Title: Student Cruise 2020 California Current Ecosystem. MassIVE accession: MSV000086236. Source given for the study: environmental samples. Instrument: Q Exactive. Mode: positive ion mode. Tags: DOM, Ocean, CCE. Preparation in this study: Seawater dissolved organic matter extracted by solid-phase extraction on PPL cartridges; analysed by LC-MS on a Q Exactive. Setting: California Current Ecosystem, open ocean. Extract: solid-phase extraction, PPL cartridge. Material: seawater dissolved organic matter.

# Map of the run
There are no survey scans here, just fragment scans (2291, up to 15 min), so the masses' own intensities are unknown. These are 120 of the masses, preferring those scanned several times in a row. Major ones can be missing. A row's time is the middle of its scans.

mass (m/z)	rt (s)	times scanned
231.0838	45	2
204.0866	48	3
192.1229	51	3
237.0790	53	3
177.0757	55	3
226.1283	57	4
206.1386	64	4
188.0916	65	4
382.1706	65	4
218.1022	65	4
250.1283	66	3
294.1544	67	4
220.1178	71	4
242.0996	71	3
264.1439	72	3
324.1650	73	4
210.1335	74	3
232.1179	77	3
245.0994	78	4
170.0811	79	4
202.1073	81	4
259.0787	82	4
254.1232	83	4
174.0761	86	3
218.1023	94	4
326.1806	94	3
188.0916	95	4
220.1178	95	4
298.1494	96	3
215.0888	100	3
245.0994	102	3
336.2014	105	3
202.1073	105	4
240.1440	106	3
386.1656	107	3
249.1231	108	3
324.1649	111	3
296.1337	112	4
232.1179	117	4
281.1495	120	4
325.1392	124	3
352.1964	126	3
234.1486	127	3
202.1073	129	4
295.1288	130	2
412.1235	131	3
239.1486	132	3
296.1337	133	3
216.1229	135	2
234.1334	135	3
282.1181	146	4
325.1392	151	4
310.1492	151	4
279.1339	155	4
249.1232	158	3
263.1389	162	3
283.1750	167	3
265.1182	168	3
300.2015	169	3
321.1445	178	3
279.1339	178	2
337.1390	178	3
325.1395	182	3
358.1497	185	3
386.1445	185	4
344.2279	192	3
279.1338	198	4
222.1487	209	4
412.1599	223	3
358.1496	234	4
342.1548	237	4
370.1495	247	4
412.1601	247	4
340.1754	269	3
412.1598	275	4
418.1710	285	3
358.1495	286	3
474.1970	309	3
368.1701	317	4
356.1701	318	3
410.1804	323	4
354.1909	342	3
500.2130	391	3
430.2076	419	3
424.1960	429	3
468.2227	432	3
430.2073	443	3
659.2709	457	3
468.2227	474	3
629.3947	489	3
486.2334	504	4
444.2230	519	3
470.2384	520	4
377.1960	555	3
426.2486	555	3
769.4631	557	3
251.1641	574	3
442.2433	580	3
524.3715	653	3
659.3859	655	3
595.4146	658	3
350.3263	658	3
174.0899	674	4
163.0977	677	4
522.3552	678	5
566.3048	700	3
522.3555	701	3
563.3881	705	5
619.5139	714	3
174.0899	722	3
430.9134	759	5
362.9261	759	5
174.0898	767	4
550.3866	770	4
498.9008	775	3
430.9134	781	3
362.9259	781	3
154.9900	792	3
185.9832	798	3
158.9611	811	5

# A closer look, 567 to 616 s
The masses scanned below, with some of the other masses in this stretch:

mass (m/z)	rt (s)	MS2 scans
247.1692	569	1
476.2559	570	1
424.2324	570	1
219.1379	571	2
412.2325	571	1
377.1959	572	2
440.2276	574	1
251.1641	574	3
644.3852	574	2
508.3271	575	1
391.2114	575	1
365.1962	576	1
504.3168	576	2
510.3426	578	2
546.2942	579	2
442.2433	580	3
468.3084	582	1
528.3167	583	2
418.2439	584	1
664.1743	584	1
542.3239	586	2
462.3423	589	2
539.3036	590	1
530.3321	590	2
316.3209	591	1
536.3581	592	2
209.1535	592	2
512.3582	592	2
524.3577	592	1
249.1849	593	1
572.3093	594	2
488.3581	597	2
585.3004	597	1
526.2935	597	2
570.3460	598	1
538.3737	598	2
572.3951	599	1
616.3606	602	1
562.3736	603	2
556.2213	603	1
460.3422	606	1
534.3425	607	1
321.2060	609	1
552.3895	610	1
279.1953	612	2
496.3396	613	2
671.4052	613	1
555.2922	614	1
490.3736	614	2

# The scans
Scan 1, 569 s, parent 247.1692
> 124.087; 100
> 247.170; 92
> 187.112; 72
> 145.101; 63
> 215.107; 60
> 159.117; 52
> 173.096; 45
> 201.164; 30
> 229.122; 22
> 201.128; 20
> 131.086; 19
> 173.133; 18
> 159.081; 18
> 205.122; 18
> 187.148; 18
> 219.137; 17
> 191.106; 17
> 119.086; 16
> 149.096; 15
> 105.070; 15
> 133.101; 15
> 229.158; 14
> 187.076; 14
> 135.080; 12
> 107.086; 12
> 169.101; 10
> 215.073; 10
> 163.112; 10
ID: The ion is C16H23O2+.
Peak assignments:
- m/z 105.070 C8H9+
- m/z 107.086 C8H11+
- m/z 119.086 C9H11+
- m/z 131.086 C10H11+
- m/z 133.101 C10H13+
- m/z 135.080 C9H11O+
- m/z 145.101 C11H13+
- m/z 149.096 C10H13O+ (C6H10O lost)
- m/z 159.081 C11H11O+ (C5H12O lost)
- m/z 159.117 C12H15+ (C4H8O2 lost)
- m/z 163.112 C11H15O+ (C5H8O lost)
- m/z 169.101 C13H13+
- m/z 173.096 C12H13O+ (C4H10O lost)
- m/z 173.133 C13H17+ (C3H6O2 lost)
- m/z 187.112 C13H15O+ (C3H8O lost)
- m/z 187.148 C14H19+ (C2H4O2 lost)
- m/z 191.106 C12H15O2+ (C4H8 lost)
- m/z 201.128 C14H17O+ (C2H6O lost)
- m/z 201.164 C15H21+ (CH2O2 lost)
- m/z 205.122 C13H17O2+ (C3H6 lost)
- m/z 247.170 C16H23O2+ precursor

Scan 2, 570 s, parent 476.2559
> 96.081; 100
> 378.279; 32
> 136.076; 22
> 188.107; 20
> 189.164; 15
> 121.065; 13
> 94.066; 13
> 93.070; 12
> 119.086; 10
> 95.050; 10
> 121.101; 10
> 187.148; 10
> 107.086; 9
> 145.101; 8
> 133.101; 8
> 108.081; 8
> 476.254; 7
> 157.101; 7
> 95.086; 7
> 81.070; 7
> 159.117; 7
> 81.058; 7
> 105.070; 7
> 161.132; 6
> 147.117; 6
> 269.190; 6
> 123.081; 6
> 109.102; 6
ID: Ranked ion formulas (unconfirmed): C26H39NO5P+, score 0.38. Small ions: 159.117 C12H15+, 147.117 C11H15+, 145.101 C11H13+, 136.076 C8H10NO+, 133.101 C10H13+, 123.081 C8H11O+, 121.101 C9H13+, 121.065 C8H9O+, 119.086 C9H11+, 109.102 C8H13+, 108.081 C7H10N+, 107.086 C8H11+, 105.070 C8H9+, 96.081 C6H10N+, 95.086 C7H11+, 95.050 C6H7O+, 94.066 C6H8N+, 93.070 C7H9+, 81.070 C6H9+. Possible markers: 136.076 (tyrosine immonium).

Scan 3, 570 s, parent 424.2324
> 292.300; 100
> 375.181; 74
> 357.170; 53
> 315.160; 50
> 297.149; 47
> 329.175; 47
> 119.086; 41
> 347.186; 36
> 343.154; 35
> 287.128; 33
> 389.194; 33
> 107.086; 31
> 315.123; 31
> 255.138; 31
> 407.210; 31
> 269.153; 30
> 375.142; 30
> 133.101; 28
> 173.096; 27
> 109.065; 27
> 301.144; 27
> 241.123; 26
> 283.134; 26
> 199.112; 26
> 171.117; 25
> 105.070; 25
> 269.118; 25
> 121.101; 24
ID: C22H34NO7+; most likely C22H30O7 as [M+NH4]+. No structure assigned.
Peak assignments:
- m/z 105.070 C8H9+
- m/z 107.086 C8H11+
- m/z 109.065 C7H9O+
- m/z 119.086 C9H11+
- m/z 121.101 C9H13+
- m/z 133.101 C10H13+
- m/z 171.117 C13H15+
- m/z 173.096 C12H13O+
- m/z 199.112 C14H15O+
- m/z 297.149 C19H21O3+
- m/z 315.160 C19H23O4+
- m/z 329.175 C20H25O4+
- m/z 343.154 C20H23O5+
- m/z 347.186 C20H27O5+ (C2H7NO2 lost)
- m/z 357.170 C21H25O5+
- m/z 375.181 C21H27O6+

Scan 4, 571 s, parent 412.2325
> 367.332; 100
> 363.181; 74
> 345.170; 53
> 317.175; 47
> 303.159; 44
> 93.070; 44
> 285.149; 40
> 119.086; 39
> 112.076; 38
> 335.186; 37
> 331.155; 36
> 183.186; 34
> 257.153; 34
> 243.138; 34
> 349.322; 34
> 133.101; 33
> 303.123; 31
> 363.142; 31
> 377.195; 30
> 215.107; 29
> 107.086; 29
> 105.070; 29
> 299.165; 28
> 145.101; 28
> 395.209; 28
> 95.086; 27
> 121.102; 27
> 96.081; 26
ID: The ion is C21H34NO7+.
Peak assignments:
- m/z 93.070 C7H9+
- m/z 95.086 C7H11+
- m/z 105.070 C8H9+
- m/z 107.086 C8H11+
- m/z 119.086 C9H11+
- m/z 121.102 C9H13+
- m/z 133.101 C10H13+
- m/z 145.101 C11H13+
- m/z 215.107 C14H15O2+
- m/z 285.149 C18H21O3+
- m/z 299.165 C19H23O3+
- m/z 303.159 C18H23O4+
- m/z 317.175 C19H25O4+
- m/z 331.155 C19H23O5+
- m/z 335.186 C19H27O5+ (C2H7NO2 lost)
- m/z 345.170 C20H25O5+
- m/z 363.181 C20H27O6+

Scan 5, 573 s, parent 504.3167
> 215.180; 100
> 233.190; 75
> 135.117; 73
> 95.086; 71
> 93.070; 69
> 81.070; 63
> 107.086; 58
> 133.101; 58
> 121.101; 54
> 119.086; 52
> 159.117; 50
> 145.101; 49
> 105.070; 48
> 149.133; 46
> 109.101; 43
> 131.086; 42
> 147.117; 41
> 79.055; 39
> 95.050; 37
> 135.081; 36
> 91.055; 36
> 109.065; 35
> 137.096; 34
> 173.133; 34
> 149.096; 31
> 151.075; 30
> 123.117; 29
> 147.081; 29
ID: C25H46NO9+; most likely C25H42O9 as [M+NH4]+. No structure assigned.
Peak assignments:
- m/z 79.055 C6H7+
- m/z 81.070 C6H9+
- m/z 91.055 C7H7+
- m/z 93.070 C7H9+
- m/z 95.050 C6H7O+
- m/z 95.086 C7H11+
- m/z 105.070 C8H9+
- m/z 107.086 C8H11+
- m/z 109.065 C7H9O+
- m/z 109.101 C8H13+
- m/z 119.086 C9H11+
- m/z 121.101 C9H13+
- m/z 123.117 C9H15+
- m/z 131.086 C10H11+
- m/z 133.101 C10H13+
- m/z 135.081 C9H11O+
- m/z 135.117 C10H15+
- m/z 137.096 C9H13O+
- m/z 145.101 C11H13+
- m/z 147.081 C10H11O+
- m/z 147.117 C11H15+
- m/z 149.096 C10H13O+
- m/z 149.133 C11H17+
- m/z 151.075 C9H11O2+
- m/z 159.117 C12H15+
- m/z 173.133 C13H17+
- m/z 215.180 C16H23+

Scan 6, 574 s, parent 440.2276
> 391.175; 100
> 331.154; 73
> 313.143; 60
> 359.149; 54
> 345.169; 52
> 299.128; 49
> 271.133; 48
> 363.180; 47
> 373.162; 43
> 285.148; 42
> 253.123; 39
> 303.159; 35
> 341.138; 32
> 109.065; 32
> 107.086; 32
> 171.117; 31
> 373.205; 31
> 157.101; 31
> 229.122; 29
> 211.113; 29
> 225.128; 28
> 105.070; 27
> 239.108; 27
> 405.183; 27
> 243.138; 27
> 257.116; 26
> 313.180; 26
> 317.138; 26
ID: C22H34NO8+; most likely C22H30O8 as [M+NH4]+. No structure assigned.
Peak assignments:
- m/z 105.070 C8H9+
- m/z 107.086 C8H11+
- m/z 109.065 C7H9O+
- m/z 157.101 C12H13+
- m/z 171.117 C13H15+
- m/z 211.113 C15H15O+
- m/z 225.128 C16H17O+
- m/z 229.122 C15H17O2+
- m/z 239.108 C16H15O2+
- m/z 243.138 C16H19O2+
- m/z 303.159 C18H23O4+
- m/z 331.154 C19H23O5+
- m/z 359.149 C20H23O6+

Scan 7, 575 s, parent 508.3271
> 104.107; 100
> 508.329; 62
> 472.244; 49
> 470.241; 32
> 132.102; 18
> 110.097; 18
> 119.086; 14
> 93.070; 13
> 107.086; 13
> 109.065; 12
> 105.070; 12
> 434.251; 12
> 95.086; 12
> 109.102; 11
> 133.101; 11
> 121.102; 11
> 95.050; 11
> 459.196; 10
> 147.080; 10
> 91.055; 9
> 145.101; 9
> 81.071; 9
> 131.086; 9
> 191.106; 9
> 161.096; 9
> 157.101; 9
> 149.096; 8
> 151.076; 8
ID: Ion formula probably C28H46NO7+. A better scan would help confirm this.
Peak assignments:
- m/z 81.071 C6H9+
- m/z 91.055 C7H7+
- m/z 93.070 C7H9+
- m/z 95.050 C6H7O+
- m/z 95.086 C7H11+
- m/z 104.107 C5H14NO+
- m/z 105.070 C8H9+
- m/z 107.086 C8H11+
- m/z 109.065 C7H9O+
- m/z 109.102 C8H13+
- m/z 110.097 C7H12N+
- m/z 119.086 C9H11+
- m/z 121.102 C9H13+
- m/z 131.086 C10H11+
- m/z 132.102 C6H14NO2+
- m/z 133.101 C10H13+
- m/z 145.101 C11H13+
- m/z 147.080 C10H11O+
- m/z 149.096 C10H13O+
- m/z 151.076 C9H11O2+
- m/z 157.101 C12H13+
- m/z 161.096 C11H13O+
- m/z 191.106 C12H15O2+
- m/z 508.329 C28H46NO7+ precursor

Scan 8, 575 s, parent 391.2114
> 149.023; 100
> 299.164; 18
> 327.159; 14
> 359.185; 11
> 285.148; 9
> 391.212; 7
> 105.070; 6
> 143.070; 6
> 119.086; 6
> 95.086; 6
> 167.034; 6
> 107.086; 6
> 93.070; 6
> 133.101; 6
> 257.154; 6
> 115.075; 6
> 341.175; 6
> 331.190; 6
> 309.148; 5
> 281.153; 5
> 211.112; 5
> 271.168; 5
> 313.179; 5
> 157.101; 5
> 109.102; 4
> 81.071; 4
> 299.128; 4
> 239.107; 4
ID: C22H31O6+; most likely C22H30O6 as [M+H]+. No structure assigned.
Peak assignments:
- m/z 81.071 C6H9+
- m/z 93.070 C7H9+
- m/z 95.086 C7H11+
- m/z 105.070 C8H9+
- m/z 107.086 C8H11+
- m/z 109.102 C8H13+
- m/z 115.075 C6H11O2+
- m/z 119.086 C9H11+
- m/z 133.101 C10H13+
- m/z 143.070 C7H11O3+
- m/z 149.023 C8H5O3+
- m/z 157.101 C12H13+
- m/z 167.034 C8H7O4+
- m/z 211.112 C15H15O+
- m/z 257.154 C17H21O2+
- m/z 285.148 C18H21O3+
- m/z 299.164 C19H23O3+ (C3H8O3 lost)
- m/z 327.159 C20H23O4+
- m/z 359.185 C21H27O5+ (CH4O lost)
- m/z 391.212 C22H31O6+ precursor

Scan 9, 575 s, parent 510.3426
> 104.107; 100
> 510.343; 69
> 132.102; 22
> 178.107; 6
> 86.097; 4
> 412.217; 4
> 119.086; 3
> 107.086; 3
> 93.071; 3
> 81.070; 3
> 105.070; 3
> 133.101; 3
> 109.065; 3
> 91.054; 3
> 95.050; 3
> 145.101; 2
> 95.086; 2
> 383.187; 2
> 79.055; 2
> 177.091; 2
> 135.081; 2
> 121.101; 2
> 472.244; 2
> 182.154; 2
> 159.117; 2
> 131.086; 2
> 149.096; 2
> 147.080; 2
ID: [M+H]+ of C28H47NO7; probably LDGCC 18:4, CCC=CCC=CCC=CCC=CCCCCC(=O)OCC(O)COC(OCC[N+](C)(C)C)C(=O)[O-] or a near isomer.
Peak assignments:
- m/z 86.097 C5H12N+
- m/z 104.107 C5H14NO+
- m/z 132.102 C6H14NO2+
- m/z 178.107 C7H16NO4+
- m/z 510.343 C28H48NO7+ precursor

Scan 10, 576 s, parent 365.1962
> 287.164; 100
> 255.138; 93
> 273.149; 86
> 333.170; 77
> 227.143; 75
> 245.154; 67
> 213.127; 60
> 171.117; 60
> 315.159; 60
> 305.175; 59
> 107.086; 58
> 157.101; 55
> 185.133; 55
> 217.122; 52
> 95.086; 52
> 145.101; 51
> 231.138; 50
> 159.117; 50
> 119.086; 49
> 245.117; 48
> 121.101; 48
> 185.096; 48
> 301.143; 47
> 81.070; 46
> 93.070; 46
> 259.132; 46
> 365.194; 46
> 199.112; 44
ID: C20H29O6+; most likely C20H28O6 as [M+H]+. No structure assigned.
Peak assignments:
- m/z 81.070 C6H9+
- m/z 93.070 C7H9+
- m/z 95.086 C7H11+
- m/z 107.086 C8H11+
- m/z 119.086 C9H11+
- m/z 121.101 C9H13+
- m/z 145.101 C11H13+
- m/z 157.101 C12H13+
- m/z 159.117 C12H15+
- m/z 171.117 C13H15+
- m/z 185.096 C13H13O+
- m/z 185.133 C14H17+
- m/z 199.112 C14H15O+
- m/z 217.122 C14H17O2+
- m/z 227.143 C16H19O+
- m/z 231.138 C15H19O2+
- m/z 245.117 C15H17O3+
- m/z 245.154 C16H21O2+
- m/z 255.138 C17H19O2+
- m/z 273.149 C17H21O3+ (C3H8O3 lost)
- m/z 287.164 C18H23O3+ (C2H6O3 lost)
- m/z 305.175 C18H25O4+ (C2H4O2 lost)
- m/z 333.170 C19H25O5+ (CH4O lost)
- m/z 365.194 C20H29O6+ precursor

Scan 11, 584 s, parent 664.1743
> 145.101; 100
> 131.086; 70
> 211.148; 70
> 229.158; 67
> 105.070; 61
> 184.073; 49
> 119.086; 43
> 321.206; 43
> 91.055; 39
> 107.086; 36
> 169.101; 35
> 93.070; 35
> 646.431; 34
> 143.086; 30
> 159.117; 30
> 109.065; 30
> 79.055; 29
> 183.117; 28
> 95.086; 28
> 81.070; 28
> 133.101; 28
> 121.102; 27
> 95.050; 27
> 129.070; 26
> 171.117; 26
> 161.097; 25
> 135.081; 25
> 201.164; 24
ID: Ranked ion formulas (unconfirmed): C36H30N3O8S+, score 0.12. Small ions: 171.117 C13H15+, 159.117 C12H15+, 145.101 C11H13+, 143.086 C11H11+, 135.081 C9H11O+, 133.101 C10H13+, 131.086 C10H11+, 129.070 C10H9+, 121.102 C9H13+, 119.086 C9H11+, 109.065 C7H9O+, 107.086 C8H11+, 105.070 C8H9+, 95.086 C7H11+, 95.050 C6H7O+, 93.070 C7H9+, 91.055 C7H7+, 81.070 C6H9+, 79.055 C6H7+. Possible markers: 91.055 (benzyl or tropylium).

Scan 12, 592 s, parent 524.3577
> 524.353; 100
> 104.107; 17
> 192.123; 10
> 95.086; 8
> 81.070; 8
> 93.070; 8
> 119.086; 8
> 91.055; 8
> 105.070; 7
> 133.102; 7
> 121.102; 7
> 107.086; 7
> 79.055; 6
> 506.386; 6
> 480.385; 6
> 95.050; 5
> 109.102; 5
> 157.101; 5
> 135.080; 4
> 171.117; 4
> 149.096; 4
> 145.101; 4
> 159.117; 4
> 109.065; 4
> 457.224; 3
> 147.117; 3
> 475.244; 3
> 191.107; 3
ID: Ranked ion formulas (unconfirmed): C29H50NO7+, score 0.80. Assuming C29H50NO7+: assigned product ions: 192.123 C8H18NO4+, 191.107 C12H15O2+, 171.117 C13H15+, 159.117 C12H15+, 157.101 C12H13+, 149.096 C10H13O+, 147.117 C11H15+, 145.101 C11H13+, 135.080 C9H11O+, 133.102 C10H13+, 121.102 C9H13+, 119.086 C9H11+, 109.102 C8H13+, 109.065 C7H9O+, 107.086 C8H11+, 105.070 C8H9+, 104.107 C5H14NO+, 95.086 C7H11+, 95.050 C6H7O+, 93.070 C7H9+, 91.055 C7H7+, 81.070 C6H9+, 79.055 C6H7+.

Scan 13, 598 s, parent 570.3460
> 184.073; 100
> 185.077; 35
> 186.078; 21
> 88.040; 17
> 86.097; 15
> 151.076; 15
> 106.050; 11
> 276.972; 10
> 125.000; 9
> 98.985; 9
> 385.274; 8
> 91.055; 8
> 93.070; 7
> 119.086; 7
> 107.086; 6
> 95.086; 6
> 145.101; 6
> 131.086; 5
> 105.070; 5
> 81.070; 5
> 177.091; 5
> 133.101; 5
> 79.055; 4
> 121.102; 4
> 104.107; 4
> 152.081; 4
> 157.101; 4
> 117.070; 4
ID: Small ions: 145.101 C11H13+, 131.086 C10H11+, 119.086 C9H11+, 107.086 C8H11+, 106.050 C3H8NO3+, 105.070 C8H9+, 95.086 C7H11+, 93.070 C7H9+, 91.055 C7H7+, 88.040 C3H6NO2+, 86.097 C5H12N+, 81.070 C6H9+.

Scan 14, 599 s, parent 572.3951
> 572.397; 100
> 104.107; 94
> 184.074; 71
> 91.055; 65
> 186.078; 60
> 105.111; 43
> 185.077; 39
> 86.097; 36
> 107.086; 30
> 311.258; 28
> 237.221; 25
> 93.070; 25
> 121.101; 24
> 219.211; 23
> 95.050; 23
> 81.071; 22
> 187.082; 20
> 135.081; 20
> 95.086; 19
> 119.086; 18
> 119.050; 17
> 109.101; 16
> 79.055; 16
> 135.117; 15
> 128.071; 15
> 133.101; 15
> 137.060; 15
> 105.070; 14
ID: Small ions: 137.060 C8H9O2+, 135.117 C10H15+, 135.081 C9H11O+, 133.101 C10H13+, 128.071 C6H10NO2+, 121.101 C9H13+, 119.086 C9H11+, 109.101 C8H13+, 107.086 C8H11+, 105.070 C8H9+, 104.107 C5H14NO+, 95.086 C7H11+, 95.050 C6H7O+, 93.070 C7H9+, 91.055 C7H7+, 86.097 C5H12N+, 81.071 C6H9+. Possible markers: 104.107 (choline), 91.055 (benzyl or tropylium).

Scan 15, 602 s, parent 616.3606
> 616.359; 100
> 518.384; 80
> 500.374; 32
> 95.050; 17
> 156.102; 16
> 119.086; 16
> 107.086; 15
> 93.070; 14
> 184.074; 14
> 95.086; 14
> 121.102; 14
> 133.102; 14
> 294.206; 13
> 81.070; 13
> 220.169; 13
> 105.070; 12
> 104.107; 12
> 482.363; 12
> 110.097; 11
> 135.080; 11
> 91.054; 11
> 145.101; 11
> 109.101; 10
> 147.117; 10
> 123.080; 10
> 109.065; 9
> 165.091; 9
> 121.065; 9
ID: Small ions: 156.102 C8H14NO2+, 145.101 C11H13+, 133.102 C10H13+, 123.080 C8H11O+, 121.102 C9H13+, 121.065 C8H9O+, 119.086 C9H11+, 110.097 C7H12N+, 109.101 C8H13+, 109.065 C7H9O+, 107.086 C8H11+, 105.070 C8H9+, 104.107 C5H14NO+, 95.086 C7H11+, 95.050 C6H7O+, 93.070 C7H9+, 91.054 C7H7+, 81.070 C6H9+.

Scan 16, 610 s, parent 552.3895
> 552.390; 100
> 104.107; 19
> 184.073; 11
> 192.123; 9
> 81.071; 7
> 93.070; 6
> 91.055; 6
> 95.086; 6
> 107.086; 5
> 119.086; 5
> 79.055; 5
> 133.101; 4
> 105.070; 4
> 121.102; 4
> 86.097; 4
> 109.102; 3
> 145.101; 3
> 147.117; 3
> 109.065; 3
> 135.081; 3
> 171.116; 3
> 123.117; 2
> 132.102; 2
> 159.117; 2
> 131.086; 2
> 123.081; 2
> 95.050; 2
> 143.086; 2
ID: Small ions: 159.117 C12H15+, 147.117 C11H15+, 145.101 C11H13+, 143.086 C11H11+, 135.081 C9H11O+, 133.101 C10H13+, 132.102 C6H14NO2+, 131.086 C10H11+, 123.117 C9H15+, 123.081 C8H11O+, 121.102 C9H13+, 119.086 C9H11+, 109.102 C8H13+, 109.065 C7H9O+, 107.086 C8H11+, 105.070 C8H9+, 104.107 C5H14NO+, 95.086 C7H11+, 95.050 C6H7O+, 93.070 C7H9+, 91.055 C7H7+, 86.097 C5H12N+, 81.071 C6H9+, 79.055 C6H7+. Possible markers: 104.107 (choline), 91.055 (benzyl or tropylium).

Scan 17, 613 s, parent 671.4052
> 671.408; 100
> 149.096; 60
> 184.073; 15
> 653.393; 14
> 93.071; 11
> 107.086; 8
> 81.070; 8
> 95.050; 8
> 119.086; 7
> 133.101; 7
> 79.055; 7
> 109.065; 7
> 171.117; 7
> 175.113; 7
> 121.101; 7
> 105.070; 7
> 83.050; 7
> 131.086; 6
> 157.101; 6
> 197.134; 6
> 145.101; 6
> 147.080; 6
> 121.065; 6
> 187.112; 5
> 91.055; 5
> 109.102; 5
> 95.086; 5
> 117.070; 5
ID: Ranked ion formulas (unconfirmed): C41H55N2O6+, score 0.64. If right, neutral C41H54N2O6, [M+H]+. Assuming C41H55N2O6+: fragment formulas: 187.112 C13H15O+, 175.113 C12H15O+, 171.117 C13H15+, 157.101 C12H13+, 149.096 C10H13O+, 147.080 C10H11O+, 145.101 C11H13+, 133.101 C10H13+, 131.086 C10H11+, 121.101 C9H13+, 121.065 C8H9O+, 119.086 C9H11+, 117.070 C9H9+, 109.102 C8H13+, 109.065 C7H9O+, 107.086 C8H11+, 105.070 C8H9+, 95.086 C7H11+, 95.050 C6H7O+, 93.071 C7H9+, 91.055 C7H7+, 83.050 C5H7O+, 81.070 C6H9+, 79.055 C6H7+.

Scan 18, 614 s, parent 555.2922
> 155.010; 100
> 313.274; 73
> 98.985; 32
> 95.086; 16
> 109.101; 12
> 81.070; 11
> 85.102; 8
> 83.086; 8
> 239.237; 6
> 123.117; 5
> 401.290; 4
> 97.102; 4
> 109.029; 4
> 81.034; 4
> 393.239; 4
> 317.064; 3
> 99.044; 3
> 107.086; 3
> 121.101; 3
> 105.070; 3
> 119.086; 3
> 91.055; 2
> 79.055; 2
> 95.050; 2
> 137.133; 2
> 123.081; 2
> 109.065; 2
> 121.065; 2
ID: Likely the lipid LPI 16:0 (C25H49O12P, [M+H-H2O]+).
Peak assignments:
- m/z 81.034 C5H5O+
- m/z 81.070 C6H9+
- m/z 83.086 C6H11+
- m/z 85.102 C6H13+
- m/z 95.086 C7H11+
- m/z 97.102 C7H13+
- m/z 98.985 H4O4P+
- m/z 109.029 C6H5O2+
- m/z 109.101 C8H13+
- m/z 123.117 C9H15+
- m/z 155.010 C3H8O5P+
- m/z 239.237 C16H31O+

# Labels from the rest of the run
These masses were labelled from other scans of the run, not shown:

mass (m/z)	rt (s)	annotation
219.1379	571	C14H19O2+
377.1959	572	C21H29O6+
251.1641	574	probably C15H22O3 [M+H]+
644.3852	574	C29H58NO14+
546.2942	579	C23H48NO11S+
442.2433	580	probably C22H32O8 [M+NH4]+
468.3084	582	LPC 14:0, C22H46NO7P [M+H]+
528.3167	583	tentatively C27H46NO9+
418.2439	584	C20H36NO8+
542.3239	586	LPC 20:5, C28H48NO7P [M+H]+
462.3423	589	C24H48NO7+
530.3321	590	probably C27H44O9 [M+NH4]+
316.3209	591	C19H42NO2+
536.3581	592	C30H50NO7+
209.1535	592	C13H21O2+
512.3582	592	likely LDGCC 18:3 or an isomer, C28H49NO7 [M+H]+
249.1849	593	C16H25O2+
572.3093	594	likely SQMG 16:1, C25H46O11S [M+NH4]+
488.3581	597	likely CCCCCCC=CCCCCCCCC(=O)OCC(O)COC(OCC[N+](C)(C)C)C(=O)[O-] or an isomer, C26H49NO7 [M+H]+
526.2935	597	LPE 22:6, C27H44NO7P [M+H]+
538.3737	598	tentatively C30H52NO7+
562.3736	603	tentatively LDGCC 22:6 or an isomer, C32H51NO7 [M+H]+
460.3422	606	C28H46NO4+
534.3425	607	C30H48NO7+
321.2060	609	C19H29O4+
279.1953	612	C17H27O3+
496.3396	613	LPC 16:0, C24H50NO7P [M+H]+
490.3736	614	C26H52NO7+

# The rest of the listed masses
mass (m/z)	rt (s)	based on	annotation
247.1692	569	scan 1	C16H23O2+
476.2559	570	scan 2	not assigned
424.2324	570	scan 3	probably C22H30O7 [M+NH4]+
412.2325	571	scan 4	C21H34NO7+
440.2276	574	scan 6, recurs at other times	probably C22H30O8 [M+NH4]+ (perhaps background, or a peak's tail)
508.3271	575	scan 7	tentatively C28H46NO7+
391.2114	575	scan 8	probably C22H30O6 [M+H]+
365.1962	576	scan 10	probably C20H28O6 [M+H]+
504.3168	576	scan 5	probably C25H42O9 [M+NH4]+
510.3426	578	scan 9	likely LDGCC 18:4 or an isomer, C28H47NO7 [M+H]+
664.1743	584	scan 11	not assigned
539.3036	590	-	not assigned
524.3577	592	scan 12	not assigned
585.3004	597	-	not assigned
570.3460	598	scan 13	not assigned
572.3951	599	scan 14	not assigned
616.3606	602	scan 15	not assigned
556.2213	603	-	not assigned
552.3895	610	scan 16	not assigned
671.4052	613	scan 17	not assigned
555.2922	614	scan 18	likely LPI 16:0, C25H49O12P [M+H-H2O]+